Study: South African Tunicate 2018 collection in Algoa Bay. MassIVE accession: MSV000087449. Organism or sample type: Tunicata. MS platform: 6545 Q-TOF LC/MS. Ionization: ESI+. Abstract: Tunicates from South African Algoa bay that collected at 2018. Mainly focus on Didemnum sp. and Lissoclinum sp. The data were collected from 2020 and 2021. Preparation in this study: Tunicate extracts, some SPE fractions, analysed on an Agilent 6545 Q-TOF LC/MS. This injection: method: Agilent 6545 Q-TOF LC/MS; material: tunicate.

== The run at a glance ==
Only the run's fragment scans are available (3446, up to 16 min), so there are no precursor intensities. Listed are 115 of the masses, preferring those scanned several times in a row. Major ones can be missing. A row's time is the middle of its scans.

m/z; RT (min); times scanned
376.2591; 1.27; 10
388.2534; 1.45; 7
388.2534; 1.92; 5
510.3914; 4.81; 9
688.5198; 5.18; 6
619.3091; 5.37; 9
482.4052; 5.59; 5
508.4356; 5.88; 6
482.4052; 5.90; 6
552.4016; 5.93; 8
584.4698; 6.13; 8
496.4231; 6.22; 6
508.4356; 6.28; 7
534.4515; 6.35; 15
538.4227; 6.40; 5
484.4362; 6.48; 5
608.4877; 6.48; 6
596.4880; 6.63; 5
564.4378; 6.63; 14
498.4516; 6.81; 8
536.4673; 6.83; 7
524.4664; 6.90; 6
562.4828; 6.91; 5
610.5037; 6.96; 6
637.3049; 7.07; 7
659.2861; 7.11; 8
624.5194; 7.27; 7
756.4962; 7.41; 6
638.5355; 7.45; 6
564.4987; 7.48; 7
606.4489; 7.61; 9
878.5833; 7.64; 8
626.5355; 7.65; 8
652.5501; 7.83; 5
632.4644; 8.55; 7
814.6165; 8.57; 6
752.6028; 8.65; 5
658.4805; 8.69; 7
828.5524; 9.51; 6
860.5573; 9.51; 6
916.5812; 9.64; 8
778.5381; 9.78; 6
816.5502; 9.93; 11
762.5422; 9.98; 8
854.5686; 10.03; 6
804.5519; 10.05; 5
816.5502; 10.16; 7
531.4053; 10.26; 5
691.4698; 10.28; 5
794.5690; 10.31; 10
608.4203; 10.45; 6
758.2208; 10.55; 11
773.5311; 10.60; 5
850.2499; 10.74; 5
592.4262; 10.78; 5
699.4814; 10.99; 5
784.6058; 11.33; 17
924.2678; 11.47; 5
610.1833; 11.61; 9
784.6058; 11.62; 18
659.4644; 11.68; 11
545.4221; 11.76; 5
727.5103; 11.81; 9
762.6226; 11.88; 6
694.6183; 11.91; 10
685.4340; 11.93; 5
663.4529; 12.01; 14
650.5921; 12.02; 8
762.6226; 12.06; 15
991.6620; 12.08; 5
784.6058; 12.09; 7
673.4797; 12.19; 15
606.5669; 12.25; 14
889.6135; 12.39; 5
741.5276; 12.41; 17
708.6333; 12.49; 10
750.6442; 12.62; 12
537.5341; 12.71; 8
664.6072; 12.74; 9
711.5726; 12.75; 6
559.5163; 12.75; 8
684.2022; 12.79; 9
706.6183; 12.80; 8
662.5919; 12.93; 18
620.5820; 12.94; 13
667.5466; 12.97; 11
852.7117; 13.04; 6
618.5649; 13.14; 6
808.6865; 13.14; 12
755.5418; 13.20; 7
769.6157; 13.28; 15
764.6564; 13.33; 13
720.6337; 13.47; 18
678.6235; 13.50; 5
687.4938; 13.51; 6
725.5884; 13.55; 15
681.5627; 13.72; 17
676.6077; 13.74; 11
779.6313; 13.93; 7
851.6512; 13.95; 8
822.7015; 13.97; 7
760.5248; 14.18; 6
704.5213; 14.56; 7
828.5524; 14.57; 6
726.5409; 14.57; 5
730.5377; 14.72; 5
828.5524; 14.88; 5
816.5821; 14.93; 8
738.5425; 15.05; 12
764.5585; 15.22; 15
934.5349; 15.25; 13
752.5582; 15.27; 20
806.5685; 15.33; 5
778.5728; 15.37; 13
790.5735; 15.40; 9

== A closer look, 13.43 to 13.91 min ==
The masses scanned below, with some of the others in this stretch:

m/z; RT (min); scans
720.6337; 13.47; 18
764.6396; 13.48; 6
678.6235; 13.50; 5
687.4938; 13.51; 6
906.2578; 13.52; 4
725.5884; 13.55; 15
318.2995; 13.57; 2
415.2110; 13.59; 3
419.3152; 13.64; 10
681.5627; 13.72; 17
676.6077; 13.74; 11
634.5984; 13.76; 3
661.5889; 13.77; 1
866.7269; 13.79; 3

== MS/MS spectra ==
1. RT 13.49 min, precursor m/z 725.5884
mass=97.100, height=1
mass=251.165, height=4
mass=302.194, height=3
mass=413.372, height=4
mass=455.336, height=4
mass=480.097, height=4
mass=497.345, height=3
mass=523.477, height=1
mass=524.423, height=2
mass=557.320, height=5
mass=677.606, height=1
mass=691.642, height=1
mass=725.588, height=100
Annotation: Ion formula probably C41H82NaO8+. Another ion of the same compound would help confirm this.

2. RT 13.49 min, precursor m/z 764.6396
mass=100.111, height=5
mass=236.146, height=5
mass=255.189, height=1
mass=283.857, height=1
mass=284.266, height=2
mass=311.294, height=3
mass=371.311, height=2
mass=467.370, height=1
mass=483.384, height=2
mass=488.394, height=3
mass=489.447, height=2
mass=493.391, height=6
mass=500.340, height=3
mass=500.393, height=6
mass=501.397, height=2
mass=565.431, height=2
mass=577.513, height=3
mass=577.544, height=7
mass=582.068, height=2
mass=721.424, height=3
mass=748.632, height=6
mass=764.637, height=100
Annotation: Ion formula probably C46H86NO7+. A better scan would help confirm this.

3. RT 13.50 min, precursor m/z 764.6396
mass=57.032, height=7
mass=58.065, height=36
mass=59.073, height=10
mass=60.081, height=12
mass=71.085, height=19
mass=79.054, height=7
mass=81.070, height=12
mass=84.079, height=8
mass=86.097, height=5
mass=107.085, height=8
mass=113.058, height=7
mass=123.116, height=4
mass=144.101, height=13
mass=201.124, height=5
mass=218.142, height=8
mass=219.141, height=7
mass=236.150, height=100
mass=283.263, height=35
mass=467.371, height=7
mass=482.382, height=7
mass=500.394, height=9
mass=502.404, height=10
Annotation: [M+H]+ of DGTS 36:2, C46H85NO7 (rule-based lipid annotation).

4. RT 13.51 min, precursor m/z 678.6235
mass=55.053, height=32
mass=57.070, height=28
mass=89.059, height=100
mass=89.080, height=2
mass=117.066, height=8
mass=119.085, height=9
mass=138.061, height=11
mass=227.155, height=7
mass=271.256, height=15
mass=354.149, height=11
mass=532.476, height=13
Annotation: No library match. Formula: undetermined. Small ions: 119.085 C9H11+, 89.059 C4H9O2+, 57.070 C4H9+. Often a marker: 89.059 (polyethylene glycol unit); isomers are possible.

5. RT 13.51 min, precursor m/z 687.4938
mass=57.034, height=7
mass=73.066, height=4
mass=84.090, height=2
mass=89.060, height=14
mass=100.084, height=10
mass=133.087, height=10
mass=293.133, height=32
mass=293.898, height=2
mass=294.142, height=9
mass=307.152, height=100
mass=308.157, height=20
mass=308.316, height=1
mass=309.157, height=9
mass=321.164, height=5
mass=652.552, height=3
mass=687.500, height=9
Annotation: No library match. Formula: undetermined. Small ions: 89.060 C4H9O2+, 57.034 C3H5O+.

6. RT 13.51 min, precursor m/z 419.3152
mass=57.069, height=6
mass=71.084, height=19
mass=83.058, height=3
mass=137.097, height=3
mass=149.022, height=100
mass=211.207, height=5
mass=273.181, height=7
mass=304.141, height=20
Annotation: [M+H]+ of C26H42O4; a weak lead is Diisononyl phthalate, CC(C)CCCCCCOC(=O)c1ccccc1C(=O)OCCCCCCC(C)C or something close to it.

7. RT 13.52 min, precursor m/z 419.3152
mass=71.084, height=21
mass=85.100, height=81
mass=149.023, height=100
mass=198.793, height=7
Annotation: Likely formula C26H42O4 ([M+H]+, ion C26H43O4+). A better scan would help confirm this. Estimated probability 0.92.

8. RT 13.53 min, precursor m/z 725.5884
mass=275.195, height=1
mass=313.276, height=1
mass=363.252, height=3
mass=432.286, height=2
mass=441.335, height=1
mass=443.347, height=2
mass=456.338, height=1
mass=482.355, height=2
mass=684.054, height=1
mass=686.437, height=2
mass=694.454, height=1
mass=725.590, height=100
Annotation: Ion formula probably C41H82NaO8+. Another ion of the same compound would help confirm this.

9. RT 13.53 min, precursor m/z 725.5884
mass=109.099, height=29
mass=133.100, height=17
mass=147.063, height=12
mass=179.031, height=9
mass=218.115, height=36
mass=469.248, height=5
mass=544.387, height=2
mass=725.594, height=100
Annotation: Likely formula C41H82O8 ([M+Na]+, ion C41H82NaO8+). Another ion of the same compound would help confirm this. Estimated probability 0.75.

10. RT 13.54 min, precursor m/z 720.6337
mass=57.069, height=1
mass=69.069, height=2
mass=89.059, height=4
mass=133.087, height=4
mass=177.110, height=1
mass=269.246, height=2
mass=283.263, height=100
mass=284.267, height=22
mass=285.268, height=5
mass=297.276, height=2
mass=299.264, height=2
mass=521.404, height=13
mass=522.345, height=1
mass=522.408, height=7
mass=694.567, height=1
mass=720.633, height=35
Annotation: Elutes with scan 9, and the two masses fit one molecule, C41H82O8, as [M+Na]+ there and [M+NH4]+ here. [M+NH4]+ of C41H82O8; a weak lead is CCCCCCCCCCCCCCCC(=O)OCCOCCOCCOCCOCCOCCOCCCCCCCCCCCCC or something close to it. Estimated probability 0.55.

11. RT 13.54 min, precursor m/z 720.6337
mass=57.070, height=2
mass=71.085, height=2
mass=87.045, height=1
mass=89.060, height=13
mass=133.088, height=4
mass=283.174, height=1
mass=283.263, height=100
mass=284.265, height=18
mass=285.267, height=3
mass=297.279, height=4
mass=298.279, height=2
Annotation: Appears at about the same time as scan 9, and together they fit one molecule, C41H82O8, as [M+Na]+ there and [M+NH4]+ here. [M+NH4]+ of C41H82O8; a weak lead is CCCCCCCCCCCCCCCC(=O)OCCOCCOCCOCCOCCOCCOCCCCCCCCCCCCC or something close to it. Estimated probability 0.52.

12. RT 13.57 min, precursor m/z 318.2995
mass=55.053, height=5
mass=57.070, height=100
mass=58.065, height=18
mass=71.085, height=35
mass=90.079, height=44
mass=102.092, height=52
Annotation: The ion is C18H40NO3+. Estimated probability 1.00.

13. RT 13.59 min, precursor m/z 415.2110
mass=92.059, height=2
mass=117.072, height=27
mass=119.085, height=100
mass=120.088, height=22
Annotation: The ion is C24H31O6+. Estimated probability 0.94.

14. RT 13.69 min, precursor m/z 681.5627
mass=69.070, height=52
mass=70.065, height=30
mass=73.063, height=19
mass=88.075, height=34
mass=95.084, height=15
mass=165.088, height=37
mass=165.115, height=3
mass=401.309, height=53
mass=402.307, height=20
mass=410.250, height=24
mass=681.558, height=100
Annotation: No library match. Formula: undetermined. Small ions: 88.075 C4H10NO+, 70.065 C4H8N+, 69.070 C5H9+. Often a marker: 70.065 (proline immonium); isomers are possible.

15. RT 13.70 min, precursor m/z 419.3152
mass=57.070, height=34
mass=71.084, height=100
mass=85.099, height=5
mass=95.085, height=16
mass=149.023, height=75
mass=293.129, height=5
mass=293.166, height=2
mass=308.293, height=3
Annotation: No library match. Formula: undetermined. Small ions: 95.085 C7H11+, 57.070 C4H9+.

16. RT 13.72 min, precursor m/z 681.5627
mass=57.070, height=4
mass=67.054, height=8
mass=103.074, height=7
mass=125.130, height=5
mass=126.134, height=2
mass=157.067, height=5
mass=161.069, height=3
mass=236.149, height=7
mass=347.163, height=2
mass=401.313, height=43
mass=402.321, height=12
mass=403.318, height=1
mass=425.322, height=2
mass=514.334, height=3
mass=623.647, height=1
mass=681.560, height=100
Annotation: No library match. Formula: undetermined. Small ions: 67.054 C5H7+, 57.070 C4H9+.

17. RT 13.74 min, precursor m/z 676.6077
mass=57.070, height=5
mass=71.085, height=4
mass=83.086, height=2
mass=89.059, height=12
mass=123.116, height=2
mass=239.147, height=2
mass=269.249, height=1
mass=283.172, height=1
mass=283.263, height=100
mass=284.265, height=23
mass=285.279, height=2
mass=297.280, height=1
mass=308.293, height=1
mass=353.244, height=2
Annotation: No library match. Candidate ion formulas, none certain: C39H82NO7+ 0.60. Small ions: 89.059 C4H9O2+, 57.070 C4H9+.

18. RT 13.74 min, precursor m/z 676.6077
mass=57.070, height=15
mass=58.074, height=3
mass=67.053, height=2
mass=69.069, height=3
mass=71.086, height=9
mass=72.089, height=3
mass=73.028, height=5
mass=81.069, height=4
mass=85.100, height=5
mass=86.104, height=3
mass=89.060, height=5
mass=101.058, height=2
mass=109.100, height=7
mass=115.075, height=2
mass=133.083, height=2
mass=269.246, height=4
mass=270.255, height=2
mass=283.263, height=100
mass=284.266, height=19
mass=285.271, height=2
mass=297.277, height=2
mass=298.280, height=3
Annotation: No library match. Candidate ion formulas, none certain: C39H82NO7+ 0.74. Small ions: 109.100 C8H13+, 71.086 C5H11+, 57.070 C4H9+.

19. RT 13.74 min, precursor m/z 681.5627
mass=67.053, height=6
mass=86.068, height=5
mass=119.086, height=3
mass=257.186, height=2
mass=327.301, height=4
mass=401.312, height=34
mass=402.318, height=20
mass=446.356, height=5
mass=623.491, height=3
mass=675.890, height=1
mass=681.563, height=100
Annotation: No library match. Formula: undetermined. Small ions: 119.086 C9H11+, 67.053 C5H7+.

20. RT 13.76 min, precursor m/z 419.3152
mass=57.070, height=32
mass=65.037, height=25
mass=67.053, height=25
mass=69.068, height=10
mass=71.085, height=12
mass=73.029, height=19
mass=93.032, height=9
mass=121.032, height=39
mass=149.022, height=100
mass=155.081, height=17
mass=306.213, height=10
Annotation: The ion is C26H43O4+. A better scan would help confirm this.

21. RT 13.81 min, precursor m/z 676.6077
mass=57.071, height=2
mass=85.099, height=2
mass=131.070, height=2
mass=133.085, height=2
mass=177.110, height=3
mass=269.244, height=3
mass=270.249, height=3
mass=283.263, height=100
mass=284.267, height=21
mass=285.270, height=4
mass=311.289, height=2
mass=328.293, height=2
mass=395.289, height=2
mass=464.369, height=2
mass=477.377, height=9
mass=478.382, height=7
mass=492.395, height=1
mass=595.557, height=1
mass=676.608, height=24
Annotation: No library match. Candidate ion formulas, none certain: C39H82NO7+ 0.30.

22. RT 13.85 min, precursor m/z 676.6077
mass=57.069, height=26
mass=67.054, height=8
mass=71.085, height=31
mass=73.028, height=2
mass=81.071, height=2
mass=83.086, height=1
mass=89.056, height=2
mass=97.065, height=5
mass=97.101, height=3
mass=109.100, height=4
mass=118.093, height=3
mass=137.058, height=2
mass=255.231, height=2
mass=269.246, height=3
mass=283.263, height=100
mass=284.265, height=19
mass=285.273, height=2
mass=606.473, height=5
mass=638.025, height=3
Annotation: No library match. Candidate ion formulas, none certain: C39H82NO7+ 0.78. Small ions: 71.085 C5H11+, 67.054 C5H7+, 57.069 C4H9+.

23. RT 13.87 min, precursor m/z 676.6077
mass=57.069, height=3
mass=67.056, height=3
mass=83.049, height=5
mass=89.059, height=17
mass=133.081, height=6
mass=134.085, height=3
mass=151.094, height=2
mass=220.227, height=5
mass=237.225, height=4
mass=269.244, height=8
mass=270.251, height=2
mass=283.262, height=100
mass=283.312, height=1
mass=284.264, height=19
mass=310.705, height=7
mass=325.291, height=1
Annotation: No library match. Candidate ion formulas, none certain: C39H82NO7+ 0.26. Small ions: 89.059 C4H9O2+. Often a marker: 89.059 (polyethylene glycol unit); isomers are possible.

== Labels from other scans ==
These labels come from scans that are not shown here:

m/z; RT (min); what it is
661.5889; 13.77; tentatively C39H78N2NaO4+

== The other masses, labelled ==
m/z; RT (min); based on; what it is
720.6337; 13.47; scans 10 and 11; tentatively CCCCCCCCCCCCCCCC(=O)OCCOCCOCCOCCOCCOCCOCCCCCCCCCCCCC or an isomer, C41H82O8 [M+NH4]+, usually a lab contaminant
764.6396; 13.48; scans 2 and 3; DGTS 36:2, C46H85NO7 [M+H]+
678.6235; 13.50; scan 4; not assigned
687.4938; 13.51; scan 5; not assigned
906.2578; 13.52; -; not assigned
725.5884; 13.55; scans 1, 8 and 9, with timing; probably [M+Na]+ of the molecule that gives 720.6337 (C41H82O8), usually a lab contaminant
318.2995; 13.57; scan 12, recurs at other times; C18H40NO3+ (perhaps background, or a peak's tail)
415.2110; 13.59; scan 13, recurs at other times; C24H31O6+ (perhaps background, or a peak's tail)
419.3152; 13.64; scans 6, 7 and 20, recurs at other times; tentatively Diisononyl phthalate or an isomer, C26H42O4 [M+H]+, usually a lab contaminant (perhaps background, or a peak's tail)
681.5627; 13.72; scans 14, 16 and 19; not assigned
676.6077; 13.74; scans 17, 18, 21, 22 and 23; not assigned
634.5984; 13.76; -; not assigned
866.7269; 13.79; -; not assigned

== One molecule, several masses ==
- At 13.47 min, 2 masses probably come from one molecule, tentatively CCCCCCCCCCCCCCCC(=O)OCCOCCOCCOCCOCCOCCOCCCCCCCCCCCCC or an isomer (C41H82O8), usually a lab contaminant: 720.6337 [M+NH4]+ and 725.5884 [M+Na]+.